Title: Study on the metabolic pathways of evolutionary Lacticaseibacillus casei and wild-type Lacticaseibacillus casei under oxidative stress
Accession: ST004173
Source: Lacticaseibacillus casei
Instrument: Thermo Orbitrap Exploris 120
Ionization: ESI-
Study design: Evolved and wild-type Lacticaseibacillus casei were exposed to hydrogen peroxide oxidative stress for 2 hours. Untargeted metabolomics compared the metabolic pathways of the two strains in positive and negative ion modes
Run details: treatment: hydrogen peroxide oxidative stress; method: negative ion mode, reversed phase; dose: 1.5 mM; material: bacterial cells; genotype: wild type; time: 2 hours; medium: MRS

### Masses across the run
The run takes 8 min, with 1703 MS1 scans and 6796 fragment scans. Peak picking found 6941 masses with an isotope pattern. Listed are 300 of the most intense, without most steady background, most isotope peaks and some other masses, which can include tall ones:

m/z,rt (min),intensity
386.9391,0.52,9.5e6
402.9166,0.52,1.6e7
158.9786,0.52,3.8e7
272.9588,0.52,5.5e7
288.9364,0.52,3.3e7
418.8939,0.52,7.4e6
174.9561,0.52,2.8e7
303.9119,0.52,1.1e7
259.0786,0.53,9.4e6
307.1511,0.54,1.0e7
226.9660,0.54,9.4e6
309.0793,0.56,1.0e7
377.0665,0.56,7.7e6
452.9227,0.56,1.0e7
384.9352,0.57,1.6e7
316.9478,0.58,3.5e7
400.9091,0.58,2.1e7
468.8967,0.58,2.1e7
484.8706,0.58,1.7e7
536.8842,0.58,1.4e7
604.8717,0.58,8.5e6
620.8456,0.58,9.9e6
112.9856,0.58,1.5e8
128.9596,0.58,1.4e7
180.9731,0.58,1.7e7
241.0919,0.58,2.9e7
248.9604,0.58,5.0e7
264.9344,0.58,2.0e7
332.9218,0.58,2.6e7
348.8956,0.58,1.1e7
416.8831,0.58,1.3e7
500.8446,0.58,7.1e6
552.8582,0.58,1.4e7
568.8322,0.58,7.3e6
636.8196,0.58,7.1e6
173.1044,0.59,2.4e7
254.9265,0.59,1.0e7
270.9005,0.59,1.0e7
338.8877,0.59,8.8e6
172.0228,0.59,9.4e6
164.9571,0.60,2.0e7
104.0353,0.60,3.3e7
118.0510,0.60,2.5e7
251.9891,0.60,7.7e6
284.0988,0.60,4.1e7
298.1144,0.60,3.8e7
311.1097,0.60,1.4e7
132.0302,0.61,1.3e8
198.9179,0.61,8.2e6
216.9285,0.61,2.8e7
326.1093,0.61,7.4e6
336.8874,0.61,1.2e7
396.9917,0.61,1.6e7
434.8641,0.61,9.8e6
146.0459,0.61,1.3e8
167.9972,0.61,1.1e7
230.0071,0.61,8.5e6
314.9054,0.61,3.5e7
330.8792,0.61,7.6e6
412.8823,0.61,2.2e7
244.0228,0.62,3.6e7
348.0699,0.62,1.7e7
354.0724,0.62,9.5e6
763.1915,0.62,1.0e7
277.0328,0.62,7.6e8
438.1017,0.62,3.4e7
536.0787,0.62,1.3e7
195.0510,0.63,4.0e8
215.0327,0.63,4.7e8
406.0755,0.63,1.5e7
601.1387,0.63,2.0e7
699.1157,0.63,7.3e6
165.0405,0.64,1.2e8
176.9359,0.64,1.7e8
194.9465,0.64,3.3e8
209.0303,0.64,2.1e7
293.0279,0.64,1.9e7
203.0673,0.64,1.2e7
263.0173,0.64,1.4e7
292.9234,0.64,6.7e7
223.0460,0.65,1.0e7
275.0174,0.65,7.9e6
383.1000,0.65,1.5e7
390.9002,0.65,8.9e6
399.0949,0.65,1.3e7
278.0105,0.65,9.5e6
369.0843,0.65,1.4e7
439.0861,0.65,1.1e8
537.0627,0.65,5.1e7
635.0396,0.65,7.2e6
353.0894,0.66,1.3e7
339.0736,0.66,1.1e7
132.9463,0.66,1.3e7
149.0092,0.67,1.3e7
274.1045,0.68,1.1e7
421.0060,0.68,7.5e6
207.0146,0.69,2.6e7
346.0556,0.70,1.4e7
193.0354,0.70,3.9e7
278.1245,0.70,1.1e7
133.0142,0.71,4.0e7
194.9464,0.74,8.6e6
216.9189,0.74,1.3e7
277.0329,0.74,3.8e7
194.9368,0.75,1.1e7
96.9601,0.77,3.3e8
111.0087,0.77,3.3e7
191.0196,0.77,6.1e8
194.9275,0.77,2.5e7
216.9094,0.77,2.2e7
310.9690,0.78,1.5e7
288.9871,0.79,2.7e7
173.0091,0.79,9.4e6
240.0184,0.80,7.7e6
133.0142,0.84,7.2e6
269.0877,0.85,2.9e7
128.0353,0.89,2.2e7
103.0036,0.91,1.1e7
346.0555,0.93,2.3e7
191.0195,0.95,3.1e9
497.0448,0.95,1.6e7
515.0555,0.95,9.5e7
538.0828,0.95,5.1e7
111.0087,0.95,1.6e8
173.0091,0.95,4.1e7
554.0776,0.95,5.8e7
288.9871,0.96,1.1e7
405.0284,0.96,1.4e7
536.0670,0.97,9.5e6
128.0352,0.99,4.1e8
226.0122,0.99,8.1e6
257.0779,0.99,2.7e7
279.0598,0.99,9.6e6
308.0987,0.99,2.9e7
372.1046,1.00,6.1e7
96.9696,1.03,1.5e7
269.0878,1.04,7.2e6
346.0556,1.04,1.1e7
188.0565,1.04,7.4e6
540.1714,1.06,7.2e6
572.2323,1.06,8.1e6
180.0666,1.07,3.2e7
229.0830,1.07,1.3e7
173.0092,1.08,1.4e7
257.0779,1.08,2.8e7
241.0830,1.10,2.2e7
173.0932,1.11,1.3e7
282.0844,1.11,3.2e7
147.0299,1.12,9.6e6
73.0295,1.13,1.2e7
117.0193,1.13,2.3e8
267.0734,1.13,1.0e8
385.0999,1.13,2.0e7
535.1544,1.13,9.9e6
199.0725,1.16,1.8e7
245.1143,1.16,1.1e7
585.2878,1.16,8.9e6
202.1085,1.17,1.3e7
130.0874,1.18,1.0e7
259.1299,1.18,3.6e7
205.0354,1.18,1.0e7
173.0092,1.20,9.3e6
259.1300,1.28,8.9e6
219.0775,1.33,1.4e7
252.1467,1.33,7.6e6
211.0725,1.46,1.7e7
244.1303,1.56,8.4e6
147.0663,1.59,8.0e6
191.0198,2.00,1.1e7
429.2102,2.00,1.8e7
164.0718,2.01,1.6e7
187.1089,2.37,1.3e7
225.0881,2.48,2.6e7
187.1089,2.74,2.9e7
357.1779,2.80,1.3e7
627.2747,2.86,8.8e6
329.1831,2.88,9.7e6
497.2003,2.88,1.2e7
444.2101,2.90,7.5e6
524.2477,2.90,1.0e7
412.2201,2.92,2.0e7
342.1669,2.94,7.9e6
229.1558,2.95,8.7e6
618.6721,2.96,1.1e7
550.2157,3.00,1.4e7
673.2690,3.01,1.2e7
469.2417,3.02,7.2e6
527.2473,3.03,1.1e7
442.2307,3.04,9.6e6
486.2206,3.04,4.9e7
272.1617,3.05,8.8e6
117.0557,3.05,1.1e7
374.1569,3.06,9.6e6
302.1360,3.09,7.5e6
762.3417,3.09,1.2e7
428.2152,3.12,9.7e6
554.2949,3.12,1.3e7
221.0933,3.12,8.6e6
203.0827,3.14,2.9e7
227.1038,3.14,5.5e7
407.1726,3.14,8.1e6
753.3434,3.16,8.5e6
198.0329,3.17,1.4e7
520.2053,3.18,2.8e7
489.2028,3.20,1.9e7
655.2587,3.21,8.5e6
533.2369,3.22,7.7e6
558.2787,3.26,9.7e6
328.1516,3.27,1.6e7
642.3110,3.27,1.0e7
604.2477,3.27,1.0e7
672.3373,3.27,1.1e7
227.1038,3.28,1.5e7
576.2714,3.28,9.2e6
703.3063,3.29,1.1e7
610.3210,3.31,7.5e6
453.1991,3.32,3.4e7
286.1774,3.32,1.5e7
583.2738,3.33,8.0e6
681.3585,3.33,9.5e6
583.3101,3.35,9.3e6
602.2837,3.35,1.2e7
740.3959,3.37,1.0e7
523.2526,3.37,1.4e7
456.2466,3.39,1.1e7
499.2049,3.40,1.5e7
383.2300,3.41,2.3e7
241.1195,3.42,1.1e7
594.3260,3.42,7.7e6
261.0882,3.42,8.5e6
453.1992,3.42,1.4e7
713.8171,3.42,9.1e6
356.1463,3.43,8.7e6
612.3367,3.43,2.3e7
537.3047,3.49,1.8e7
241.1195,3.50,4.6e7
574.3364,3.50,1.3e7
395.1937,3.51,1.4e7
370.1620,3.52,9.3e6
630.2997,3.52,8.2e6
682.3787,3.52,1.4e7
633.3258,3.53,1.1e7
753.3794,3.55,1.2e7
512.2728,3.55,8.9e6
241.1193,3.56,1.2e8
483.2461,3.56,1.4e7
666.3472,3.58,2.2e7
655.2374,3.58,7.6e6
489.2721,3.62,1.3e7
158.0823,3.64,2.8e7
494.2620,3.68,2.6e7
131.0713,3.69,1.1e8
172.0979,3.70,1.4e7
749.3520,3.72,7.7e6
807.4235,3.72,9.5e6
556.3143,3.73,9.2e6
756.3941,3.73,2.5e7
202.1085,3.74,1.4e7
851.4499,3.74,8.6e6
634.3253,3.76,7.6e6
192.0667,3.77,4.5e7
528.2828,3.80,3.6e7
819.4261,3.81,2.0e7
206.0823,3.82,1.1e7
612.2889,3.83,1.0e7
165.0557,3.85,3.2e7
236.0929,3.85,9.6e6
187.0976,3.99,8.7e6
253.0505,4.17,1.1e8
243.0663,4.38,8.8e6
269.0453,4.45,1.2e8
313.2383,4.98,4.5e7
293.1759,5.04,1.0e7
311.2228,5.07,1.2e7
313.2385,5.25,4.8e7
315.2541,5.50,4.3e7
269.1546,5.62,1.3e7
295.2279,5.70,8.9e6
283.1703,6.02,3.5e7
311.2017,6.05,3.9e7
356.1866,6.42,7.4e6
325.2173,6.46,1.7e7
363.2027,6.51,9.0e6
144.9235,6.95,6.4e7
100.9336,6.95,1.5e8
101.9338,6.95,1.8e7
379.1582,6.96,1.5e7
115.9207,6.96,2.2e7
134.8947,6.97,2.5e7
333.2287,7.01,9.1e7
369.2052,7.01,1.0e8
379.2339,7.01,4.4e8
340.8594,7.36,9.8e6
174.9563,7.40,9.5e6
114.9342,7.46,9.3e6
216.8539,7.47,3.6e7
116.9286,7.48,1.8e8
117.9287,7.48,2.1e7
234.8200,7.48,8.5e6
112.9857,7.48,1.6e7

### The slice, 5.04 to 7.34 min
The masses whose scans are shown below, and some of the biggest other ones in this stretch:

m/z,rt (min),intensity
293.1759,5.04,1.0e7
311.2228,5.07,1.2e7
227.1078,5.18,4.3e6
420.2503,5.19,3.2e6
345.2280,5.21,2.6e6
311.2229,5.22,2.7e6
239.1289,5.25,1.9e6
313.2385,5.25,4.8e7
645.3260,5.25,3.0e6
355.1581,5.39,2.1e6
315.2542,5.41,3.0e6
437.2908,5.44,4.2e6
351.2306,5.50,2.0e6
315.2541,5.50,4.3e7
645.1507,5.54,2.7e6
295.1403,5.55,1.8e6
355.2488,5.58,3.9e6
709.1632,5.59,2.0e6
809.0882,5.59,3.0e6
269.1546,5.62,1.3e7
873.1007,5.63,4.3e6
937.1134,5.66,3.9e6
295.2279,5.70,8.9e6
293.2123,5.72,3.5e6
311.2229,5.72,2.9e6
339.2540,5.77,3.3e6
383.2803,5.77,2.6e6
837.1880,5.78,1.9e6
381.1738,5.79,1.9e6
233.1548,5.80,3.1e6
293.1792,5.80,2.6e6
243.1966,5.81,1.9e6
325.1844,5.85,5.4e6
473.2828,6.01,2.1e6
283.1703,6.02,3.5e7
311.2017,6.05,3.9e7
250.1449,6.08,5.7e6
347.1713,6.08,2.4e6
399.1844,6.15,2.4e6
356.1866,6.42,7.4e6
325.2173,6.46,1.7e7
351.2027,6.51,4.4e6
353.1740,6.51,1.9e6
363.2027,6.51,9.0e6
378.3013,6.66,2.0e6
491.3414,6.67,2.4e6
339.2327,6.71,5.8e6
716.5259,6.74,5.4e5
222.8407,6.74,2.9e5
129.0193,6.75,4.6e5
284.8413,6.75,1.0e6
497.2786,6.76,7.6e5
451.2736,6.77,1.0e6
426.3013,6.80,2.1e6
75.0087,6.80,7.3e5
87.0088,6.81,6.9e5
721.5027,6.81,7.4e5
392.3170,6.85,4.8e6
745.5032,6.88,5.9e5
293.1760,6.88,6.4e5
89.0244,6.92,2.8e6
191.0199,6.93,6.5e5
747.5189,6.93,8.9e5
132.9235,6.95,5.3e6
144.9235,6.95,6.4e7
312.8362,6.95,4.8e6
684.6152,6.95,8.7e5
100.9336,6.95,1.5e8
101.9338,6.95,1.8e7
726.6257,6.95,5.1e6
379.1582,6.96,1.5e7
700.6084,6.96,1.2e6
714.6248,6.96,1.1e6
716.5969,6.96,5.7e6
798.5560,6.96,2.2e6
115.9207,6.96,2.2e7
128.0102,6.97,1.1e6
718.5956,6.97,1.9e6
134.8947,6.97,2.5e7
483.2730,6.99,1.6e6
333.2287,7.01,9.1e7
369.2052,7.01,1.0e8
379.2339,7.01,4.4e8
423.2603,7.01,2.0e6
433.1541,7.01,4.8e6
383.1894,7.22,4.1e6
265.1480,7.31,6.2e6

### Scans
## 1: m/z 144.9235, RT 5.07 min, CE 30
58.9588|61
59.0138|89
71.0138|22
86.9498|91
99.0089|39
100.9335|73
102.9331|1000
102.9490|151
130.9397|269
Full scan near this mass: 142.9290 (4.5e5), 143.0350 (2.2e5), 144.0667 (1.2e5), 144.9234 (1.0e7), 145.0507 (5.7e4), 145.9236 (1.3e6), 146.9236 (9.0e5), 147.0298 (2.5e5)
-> Reads as inorganic or metal-containing ion.

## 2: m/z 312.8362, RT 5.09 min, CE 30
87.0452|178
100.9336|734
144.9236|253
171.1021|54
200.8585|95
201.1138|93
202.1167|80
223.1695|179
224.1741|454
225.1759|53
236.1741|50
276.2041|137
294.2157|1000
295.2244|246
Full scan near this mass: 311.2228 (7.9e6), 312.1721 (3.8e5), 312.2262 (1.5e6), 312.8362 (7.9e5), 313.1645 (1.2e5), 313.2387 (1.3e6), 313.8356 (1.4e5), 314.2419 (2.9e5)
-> Reads as inorganic or metal-containing ion. A better scan would help confirm this. The spectrum may be mixed.

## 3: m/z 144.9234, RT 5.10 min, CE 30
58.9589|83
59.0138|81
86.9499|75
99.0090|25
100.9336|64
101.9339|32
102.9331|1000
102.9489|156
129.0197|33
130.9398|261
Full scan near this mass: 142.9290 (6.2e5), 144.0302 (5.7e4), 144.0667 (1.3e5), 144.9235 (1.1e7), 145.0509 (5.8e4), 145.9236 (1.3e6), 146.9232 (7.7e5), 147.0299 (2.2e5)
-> Reads as inorganic or metal-containing ion.

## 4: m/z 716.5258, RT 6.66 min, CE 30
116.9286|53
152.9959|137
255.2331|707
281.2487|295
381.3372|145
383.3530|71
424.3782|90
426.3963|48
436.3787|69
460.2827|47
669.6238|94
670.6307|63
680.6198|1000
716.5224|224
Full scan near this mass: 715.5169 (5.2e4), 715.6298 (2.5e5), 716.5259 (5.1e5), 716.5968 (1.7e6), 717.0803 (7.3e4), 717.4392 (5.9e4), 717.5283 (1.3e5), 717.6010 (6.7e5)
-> Ion formula C39H75NO8P-; adduct and structure open. Likely class: Glycerophospholipids. The spectrum may be mixed.
Peak formulas, by exact mass: 152.9959 C3H6O5P-; 255.2331 C16H31O2-; 281.2487 C18H33O2-; 381.3372 C24H45O3-; 383.3530 C24H47O3-; 426.3963 C26H52NO3-; 436.3787 C27H50NO3-; 460.2827 C23H43NO6P-; 716.5224 C39H75NO8P- (precursor)

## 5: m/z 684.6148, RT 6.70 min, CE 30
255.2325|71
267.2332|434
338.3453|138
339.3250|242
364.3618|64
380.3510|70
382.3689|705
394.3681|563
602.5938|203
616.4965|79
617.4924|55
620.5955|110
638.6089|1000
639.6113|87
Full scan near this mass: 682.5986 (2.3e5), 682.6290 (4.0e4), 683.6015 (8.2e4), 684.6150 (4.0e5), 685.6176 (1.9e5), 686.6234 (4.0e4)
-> Mass differences fit CH2O2 to 638.6089. Tentative formulas, best first: C41H82NO6-, score 0.94. If C41H82NO6-: fragments: 638.6089 C40H80NO4-, 394.3681 C25H48NO2-, 382.3689 C24H48NO2-, 267.2332 C17H31O2-, 255.2325 C16H31O2-. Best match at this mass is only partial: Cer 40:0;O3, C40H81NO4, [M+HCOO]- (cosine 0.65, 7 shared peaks).

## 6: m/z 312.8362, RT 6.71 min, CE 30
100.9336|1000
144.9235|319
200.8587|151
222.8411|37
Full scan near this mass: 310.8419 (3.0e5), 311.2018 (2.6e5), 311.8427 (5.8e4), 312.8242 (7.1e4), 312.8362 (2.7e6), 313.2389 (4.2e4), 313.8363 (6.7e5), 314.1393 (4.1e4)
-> Reads as inorganic or metal-containing ion.

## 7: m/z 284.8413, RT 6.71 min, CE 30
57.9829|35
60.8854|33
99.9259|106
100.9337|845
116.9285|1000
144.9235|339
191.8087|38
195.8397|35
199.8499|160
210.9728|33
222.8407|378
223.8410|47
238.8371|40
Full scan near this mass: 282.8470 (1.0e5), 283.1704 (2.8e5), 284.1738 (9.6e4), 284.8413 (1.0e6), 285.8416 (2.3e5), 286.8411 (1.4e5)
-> Reads as inorganic or metal-containing ion.

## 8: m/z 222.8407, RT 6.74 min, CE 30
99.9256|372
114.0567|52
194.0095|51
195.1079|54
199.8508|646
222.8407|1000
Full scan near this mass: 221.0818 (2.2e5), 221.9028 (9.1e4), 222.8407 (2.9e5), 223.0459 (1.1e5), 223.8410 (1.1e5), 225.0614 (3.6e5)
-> Reads as inorganic or metal-containing ion.

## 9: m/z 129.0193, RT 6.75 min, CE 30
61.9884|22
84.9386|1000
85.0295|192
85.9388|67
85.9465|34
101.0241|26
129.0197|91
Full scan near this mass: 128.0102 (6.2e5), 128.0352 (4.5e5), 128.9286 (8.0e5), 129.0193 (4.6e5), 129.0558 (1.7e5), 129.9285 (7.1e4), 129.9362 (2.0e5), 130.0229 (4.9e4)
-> Likely formula C5H6O4 ([M-H]-, ion C5H5O4-). Some main peaks are unassigned, so the spectrum may be mixed. The spectrum may be mixed.

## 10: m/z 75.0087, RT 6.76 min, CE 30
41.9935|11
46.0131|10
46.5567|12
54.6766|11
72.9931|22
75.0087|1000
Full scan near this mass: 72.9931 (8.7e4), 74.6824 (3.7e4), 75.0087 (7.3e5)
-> Likely formula C2H4O3 ([M-H]-, ion C2H3O3-).

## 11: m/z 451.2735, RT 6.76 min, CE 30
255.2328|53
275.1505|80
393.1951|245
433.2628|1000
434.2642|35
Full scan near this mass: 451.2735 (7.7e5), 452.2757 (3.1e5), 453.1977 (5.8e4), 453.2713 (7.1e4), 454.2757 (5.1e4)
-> Mass differences fit H2O to 433.2628. Tentative formulas, best first: C22H43O7S-, score 0.24; C24H40N2O4P-, score 0.16. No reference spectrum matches.

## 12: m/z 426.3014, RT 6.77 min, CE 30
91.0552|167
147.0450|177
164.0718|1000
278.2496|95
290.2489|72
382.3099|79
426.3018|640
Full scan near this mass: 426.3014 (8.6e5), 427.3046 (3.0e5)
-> Tentatively the lipid FA 18:2 amide of phenylalanine (C27H41NO3, [M-H]-).
Peak formulas, by exact mass: 91.0552 C7H7-; 147.0450 C9H7O2-; 164.0718 C9H10NO2-; 278.2496 C18H32NO-; 290.2489 C19H32NO-; 426.3018 C27H40NO3- (precursor)

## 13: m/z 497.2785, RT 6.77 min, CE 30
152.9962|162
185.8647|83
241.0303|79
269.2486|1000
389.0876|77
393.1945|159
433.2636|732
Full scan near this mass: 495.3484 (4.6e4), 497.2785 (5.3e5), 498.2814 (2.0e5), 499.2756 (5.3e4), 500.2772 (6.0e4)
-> Tentative formulas, best first: C25H42N2O6P-, score 0.13. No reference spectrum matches.

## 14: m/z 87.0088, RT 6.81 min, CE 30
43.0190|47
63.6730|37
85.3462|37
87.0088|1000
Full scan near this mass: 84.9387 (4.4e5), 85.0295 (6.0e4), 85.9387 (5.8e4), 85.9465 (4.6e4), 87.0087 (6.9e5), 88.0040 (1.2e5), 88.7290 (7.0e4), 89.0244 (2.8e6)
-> Ion formula C3H3O3-; adduct and structure open. A better scan would help confirm this.

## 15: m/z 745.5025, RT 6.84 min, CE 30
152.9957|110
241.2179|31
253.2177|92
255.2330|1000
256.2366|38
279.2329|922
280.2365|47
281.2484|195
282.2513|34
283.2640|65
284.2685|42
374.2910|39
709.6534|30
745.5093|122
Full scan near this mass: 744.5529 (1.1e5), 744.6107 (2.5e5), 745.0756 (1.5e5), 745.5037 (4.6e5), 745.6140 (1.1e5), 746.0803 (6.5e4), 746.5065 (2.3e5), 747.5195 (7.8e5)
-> The fragments point to phosphatidylglycerol (or its isomer BMP): PG 16:0_18:2, C40H75O10P, [M-H]-.
Peak formulas, by exact mass: 152.9957 C3H6O5P-; 253.2177 C16H29O2-; 255.2330 C16H31O2-; 279.2329 C18H31O2-; 281.2484 C18H33O2-; 283.2640 C18H35O2-; 745.5093 C40H74O10P- (precursor)

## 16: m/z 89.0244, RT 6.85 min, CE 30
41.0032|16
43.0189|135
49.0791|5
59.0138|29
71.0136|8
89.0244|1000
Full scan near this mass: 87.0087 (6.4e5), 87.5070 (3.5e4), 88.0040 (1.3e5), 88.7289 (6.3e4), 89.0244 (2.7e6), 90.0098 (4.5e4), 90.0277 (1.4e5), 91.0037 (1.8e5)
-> Ion formula C3H5O3-; adduct and structure open. May be an in-source fragment.
Peak formulas, by exact mass: 41.0032 C2HO- (CH4O2 lost); 43.0189 C2H3O- (CH2O2 lost); 59.0138 C2H3O2- (CH2O lost); 71.0136 C3H3O2- (H2O lost); 89.0244 C3H5O3- (precursor)

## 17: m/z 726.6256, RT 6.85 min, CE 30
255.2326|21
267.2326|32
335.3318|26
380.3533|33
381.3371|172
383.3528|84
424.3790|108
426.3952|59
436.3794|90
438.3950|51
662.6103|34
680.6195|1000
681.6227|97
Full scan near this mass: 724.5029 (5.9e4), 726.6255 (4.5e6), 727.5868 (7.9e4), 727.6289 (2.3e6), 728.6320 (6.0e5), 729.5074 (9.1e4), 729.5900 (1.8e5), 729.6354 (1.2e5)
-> Ion formula C43H84NO7-; adduct and structure open. Likely class: Sphingolipids.
Peak formulas, by exact mass: 381.3371 C24H45O3-; 383.3528 C24H47O3-; 424.3790 C26H50NO3-; 426.3952 C26H52NO3-; 436.3794 C27H50NO3-; 438.3950 C27H52NO3-; 680.6195 C42H82NO5- (CH2O2 lost)

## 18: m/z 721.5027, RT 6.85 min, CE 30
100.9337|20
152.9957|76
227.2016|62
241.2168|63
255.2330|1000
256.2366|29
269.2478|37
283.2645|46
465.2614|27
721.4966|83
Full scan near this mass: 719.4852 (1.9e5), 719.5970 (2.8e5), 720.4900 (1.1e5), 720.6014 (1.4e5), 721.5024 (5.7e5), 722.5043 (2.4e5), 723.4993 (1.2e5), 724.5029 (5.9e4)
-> phosphatidylglycerol (or its isomer BMP); PG 16:0_16:0; C38H75O10P; [M-H]-.
Peak formulas, by exact mass: 152.9957 C3H6O5P-; 227.2016 C14H27O2-; 241.2168 C15H29O2-; 255.2330 C16H31O2-; 283.2645 C18H35O2-; 721.4966 C38H74O10P- (precursor)

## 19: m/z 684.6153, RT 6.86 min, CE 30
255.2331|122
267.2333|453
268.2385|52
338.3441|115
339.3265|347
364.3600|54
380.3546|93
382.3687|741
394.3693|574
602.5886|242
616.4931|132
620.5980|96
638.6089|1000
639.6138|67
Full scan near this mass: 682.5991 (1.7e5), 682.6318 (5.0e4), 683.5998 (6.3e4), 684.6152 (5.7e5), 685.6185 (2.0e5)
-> Ion formula C41H82NO6-; adduct and structure open. Likely class: Sphingolipids.
Peak formulas, by exact mass: 255.2331 C16H31O2-; 267.2333 C17H31O2-; 339.3265 C22H43O2-; 382.3687 C24H48NO2-; 394.3693 C25H48NO2-; 602.5886 C40H76NO2-; 620.5980 C40H78NO3- (CH2O2 + H2O lost); 638.6089 C40H80NO4- (CH2O2 lost)

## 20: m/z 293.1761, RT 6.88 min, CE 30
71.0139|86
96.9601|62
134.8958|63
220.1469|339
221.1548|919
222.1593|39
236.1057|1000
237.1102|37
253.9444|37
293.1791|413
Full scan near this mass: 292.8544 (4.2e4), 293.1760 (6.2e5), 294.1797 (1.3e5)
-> The ion is best explained as C17H25O4-.
Peak formulas, by exact mass: 71.0139 C3H3O2-; 220.1469 C14H20O2-•; 221.1548 C14H21O2- (C3H4O2 lost); 236.1057 C13H16O4-•; 293.1791 C17H25O4- (precursor)

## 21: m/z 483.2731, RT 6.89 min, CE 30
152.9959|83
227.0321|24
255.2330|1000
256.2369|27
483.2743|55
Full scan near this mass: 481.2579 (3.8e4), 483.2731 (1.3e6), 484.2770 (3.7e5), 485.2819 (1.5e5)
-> lysophosphatidylglycerol; LPG 16:0; C22H45O9P; [M-H]-.
Peak formulas, by exact mass: 152.9959 C3H6O5P-; 255.2330 C16H31O2-; 483.2743 C22H44O9P- (precursor)

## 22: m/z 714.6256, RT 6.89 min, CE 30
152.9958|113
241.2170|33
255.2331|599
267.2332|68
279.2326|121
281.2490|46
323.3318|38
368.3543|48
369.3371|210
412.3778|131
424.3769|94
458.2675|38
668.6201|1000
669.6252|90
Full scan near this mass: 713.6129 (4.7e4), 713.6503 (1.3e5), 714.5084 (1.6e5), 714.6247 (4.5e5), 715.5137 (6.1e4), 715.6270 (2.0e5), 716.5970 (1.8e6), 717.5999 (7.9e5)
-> Ion formula C42H84NO7-; adduct and structure open. Likely class: Sphingolipids.
Peak formulas, by exact mass: 255.2331 C16H31O2-; 267.2332 C17H31O2-; 279.2326 C18H31O2-; 281.2490 C18H33O2-; 368.3543 C23H46NO2-; 369.3371 C23H45O3-; 668.6201 C41H82NO5- (CH2O2 lost)

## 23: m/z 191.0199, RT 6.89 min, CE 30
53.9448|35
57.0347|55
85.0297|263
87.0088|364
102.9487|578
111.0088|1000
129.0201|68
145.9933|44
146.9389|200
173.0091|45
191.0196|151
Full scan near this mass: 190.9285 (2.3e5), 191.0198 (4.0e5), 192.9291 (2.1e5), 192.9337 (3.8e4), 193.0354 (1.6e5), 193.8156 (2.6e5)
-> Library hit: Citric acid; C6H8O7; [M-H]-; O=C(O)CC(O)(CC(=O)O)C(=O)O. Compound class: Organic acids and derivatives / Carboxylic acids and derivatives.
Peak formulas, by exact mass: 57.0347 C3H5O-; 85.0297 C4H5O2-; 87.0088 C3H3O3-; 111.0088 C5H3O3- (CH4O4 lost); 129.0201 C5H5O4- (CH2O3 lost); 173.0091 C6H5O6- (H2O lost); 191.0196 C6H7O7- (precursor)

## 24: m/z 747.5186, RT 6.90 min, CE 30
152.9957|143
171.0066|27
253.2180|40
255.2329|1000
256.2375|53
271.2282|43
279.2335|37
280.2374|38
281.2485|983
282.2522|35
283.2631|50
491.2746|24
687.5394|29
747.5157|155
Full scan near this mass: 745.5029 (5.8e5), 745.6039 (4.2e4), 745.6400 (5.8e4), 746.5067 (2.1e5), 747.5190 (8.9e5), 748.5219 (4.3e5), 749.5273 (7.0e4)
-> [M-H]- of PG 16:0_18:1, C40H77O10P (rule-based lipid annotation).
Peak formulas, by exact mass: 152.9957 C3H6O5P-; 253.2180 C16H29O2-; 255.2329 C16H31O2-; 271.2282 C16H31O3-; 281.2485 C18H33O2-; 747.5157 C40H76O10P- (precursor)

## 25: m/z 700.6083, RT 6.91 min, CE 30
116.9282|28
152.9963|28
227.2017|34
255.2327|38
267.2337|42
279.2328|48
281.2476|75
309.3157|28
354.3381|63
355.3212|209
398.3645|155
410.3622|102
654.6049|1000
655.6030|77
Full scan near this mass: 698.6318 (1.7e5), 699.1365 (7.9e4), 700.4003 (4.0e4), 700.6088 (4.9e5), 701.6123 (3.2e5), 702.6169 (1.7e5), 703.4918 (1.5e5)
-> Ion formula C41H82NO7-; adduct and structure open. Likely class: Sphingolipids.
Peak formulas, by exact mass: 267.2337 C17H31O2-; 279.2328 C18H31O2-; 281.2476 C18H33O2-; 354.3381 C22H44NO2-; 355.3212 C22H43O3-; 398.3645 C24H48NO3-; 654.6049 C40H80NO5- (CH2O2 lost)

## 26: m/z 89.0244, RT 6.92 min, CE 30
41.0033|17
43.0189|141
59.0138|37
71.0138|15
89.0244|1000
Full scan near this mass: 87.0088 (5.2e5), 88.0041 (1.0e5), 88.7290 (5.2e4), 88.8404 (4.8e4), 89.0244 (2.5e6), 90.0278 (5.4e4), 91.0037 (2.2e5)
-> Ion formula C3H5O3-; adduct and structure open. May be an in-source fragment.
Peak formulas, by exact mass: 41.0033 C2HO- (CH4O2 lost); 43.0189 C2H3O- (CH2O2 lost); 59.0138 C2H3O2- (CH2O lost); 71.0138 C3H3O2- (H2O lost); 89.0244 C3H5O3- (precursor)

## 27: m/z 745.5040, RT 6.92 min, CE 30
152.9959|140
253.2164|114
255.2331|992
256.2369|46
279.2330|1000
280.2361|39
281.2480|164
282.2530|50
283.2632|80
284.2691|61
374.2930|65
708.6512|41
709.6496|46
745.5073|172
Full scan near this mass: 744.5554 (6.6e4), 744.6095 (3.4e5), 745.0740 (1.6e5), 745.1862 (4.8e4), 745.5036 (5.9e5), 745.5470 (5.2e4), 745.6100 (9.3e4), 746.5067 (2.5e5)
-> The fragments point to phosphatidylglycerol (or its isomer BMP): PG 16:0_18:2, C40H75O10P, [M-H]-.
Peak formulas, by exact mass: 152.9959 C3H6O5P-; 253.2164 C16H29O2-; 255.2331 C16H31O2-; 279.2330 C18H31O2-; 281.2480 C18H33O2-; 745.5073 C40H74O10P- (precursor)

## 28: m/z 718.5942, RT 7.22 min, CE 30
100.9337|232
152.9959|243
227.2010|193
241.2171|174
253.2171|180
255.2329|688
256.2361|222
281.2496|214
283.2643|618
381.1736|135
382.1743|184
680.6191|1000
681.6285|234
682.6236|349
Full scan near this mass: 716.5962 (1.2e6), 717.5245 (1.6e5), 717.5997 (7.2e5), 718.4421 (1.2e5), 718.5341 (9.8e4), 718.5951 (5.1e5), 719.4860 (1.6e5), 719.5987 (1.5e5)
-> Tentatively the lipid Cer 42:1;O4 (C42H83NO5, [M+Cl]-). What was isolated is the M+2 isotope of that ion.

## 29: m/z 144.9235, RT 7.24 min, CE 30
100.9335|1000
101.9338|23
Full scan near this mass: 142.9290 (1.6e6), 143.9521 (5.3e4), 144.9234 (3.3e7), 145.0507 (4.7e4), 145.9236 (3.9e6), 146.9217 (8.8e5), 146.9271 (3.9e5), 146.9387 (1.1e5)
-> Reads as inorganic or metal-containing ion. A better scan would help confirm this.

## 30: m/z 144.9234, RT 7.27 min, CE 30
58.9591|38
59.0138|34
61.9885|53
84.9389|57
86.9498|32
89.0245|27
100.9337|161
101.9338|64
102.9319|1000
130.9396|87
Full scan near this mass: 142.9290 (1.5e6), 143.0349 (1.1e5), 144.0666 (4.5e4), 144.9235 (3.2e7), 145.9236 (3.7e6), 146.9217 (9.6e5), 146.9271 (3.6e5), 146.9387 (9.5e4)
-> Reads as inorganic or metal-containing ion.

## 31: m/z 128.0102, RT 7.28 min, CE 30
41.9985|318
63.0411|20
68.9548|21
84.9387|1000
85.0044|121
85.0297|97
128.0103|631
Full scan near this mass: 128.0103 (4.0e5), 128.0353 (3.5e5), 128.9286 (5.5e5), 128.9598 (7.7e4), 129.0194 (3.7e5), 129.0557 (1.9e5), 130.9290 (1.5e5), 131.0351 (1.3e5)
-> Ion formula C3H2N3O3-; adduct and structure open.

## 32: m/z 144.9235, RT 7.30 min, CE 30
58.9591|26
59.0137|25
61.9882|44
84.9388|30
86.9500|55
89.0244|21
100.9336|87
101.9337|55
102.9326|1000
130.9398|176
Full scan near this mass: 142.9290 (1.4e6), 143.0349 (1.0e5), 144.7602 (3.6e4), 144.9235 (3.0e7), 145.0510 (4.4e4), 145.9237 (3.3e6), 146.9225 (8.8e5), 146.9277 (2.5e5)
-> Reads as inorganic or metal-containing ion.

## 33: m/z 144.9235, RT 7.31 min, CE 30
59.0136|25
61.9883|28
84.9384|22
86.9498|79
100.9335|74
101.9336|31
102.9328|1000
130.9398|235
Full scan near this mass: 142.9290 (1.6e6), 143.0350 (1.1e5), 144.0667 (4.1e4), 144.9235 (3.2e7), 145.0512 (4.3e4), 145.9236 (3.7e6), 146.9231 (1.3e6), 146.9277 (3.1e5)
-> Reads as inorganic or metal-containing ion.

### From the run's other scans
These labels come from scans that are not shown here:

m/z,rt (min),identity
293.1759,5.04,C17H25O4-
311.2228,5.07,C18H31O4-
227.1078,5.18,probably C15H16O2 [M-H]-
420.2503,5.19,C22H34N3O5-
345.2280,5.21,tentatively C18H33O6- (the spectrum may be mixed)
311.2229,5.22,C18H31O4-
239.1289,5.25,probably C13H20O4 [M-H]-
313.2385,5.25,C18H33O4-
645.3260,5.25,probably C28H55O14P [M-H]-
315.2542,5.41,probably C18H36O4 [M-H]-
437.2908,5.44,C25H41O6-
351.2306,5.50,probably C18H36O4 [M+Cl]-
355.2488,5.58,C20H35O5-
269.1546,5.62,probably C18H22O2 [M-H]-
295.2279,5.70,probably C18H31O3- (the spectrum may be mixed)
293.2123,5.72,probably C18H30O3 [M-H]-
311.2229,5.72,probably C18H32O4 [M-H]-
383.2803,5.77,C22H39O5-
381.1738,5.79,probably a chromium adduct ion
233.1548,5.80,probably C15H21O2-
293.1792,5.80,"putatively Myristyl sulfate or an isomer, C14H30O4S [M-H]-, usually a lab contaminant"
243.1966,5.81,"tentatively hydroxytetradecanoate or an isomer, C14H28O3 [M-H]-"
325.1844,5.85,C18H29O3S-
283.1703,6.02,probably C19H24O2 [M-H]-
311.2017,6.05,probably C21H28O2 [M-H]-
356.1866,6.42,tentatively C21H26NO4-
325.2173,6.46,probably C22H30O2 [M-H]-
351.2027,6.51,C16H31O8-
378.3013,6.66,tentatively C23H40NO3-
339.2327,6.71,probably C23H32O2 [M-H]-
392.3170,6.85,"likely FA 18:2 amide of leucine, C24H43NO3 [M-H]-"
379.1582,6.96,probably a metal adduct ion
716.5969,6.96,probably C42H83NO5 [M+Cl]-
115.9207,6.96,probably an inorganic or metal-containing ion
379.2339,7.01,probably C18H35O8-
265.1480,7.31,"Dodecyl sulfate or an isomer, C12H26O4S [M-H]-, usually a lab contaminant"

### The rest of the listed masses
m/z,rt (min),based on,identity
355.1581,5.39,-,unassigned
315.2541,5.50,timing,probably [M-H]- of the molecule that gives 351.2306 (C18H36O4)
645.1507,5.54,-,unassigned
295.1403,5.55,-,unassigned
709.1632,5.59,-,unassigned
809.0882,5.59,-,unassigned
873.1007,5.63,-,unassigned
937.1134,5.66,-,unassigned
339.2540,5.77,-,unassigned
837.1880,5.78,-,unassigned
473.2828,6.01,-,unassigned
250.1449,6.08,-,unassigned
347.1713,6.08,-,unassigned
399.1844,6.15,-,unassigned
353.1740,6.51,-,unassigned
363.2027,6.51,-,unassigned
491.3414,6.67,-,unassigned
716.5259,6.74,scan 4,C39H75NO8P- (the spectrum may be mixed)
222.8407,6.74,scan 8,probably an inorganic or metal-containing ion
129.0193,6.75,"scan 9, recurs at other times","probably C5H6O4 [M-H]- (the spectrum may be mixed) (perhaps background, or a peak's tail)"
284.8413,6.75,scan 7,probably an inorganic or metal-containing ion
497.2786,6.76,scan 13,unassigned
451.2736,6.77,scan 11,unassigned
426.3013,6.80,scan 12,"tentatively FA 18:2 amide of phenylalanine, C27H41NO3 [M-H]-"
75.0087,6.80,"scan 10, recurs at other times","probably C2H4O3 [M-H]- (perhaps background, or a peak's tail)"
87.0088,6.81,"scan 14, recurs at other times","probably C3H3O3- (perhaps background, or a peak's tail)"
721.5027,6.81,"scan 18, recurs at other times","PG 16:0_16:0 or its isomer BMP, C38H75O10P [M-H]- (perhaps background, or a peak's tail)"
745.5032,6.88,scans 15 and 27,"PG 16:0_18:2 or its isomer BMP, C40H75O10P [M-H]-"
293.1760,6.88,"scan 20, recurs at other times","C17H25O4- (perhaps background, or a peak's tail)"
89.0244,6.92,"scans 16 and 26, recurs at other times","C3H5O3- (perhaps background, or a peak's tail)"
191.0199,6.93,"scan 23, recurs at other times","putatively Citric acid, C6H8O7 [M-H]- (perhaps background, or a peak's tail)"
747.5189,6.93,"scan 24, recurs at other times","PG 16:0_18:1 or its isomer BMP, C40H77O10P [M-H]- (perhaps background, or a peak's tail)"
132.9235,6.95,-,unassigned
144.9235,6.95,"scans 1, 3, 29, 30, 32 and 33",probably an inorganic or metal-containing ion
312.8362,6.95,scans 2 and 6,probably an inorganic or metal-containing ion
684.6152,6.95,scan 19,C41H82NO6-
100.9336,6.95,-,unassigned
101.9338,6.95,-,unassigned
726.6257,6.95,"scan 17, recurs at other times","C43H84NO7- (perhaps background, or a peak's tail)"
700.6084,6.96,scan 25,C41H82NO7-
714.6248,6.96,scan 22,C42H84NO7-
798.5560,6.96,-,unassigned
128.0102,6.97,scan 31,probably C3H2N3O3-
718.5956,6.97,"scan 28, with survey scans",probably an isotope peak of 716.5969
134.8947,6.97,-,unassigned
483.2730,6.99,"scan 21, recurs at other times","LPG 16:0, C22H45O9P [M-H]- (perhaps background, or a peak's tail)"
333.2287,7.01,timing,probably [M-H]- of the molecule that gives 379.2339 (C17H34O6)
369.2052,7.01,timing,probably [M+Cl]- of the molecule that gives 379.2339 (C17H34O6)
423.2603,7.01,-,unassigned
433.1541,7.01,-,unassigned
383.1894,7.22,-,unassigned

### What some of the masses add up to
- At 5.50 min, 2 masses probably come from one molecule, C18H36O4: 351.2306 [M+Cl]- and 315.2541 [M-H]-.
- At 7.01 min, 3 masses probably come from one molecule, C17H34O6: 379.2339 [M+HCOO]-, 333.2287 [M-H]- and 369.2052 [M+Cl]-.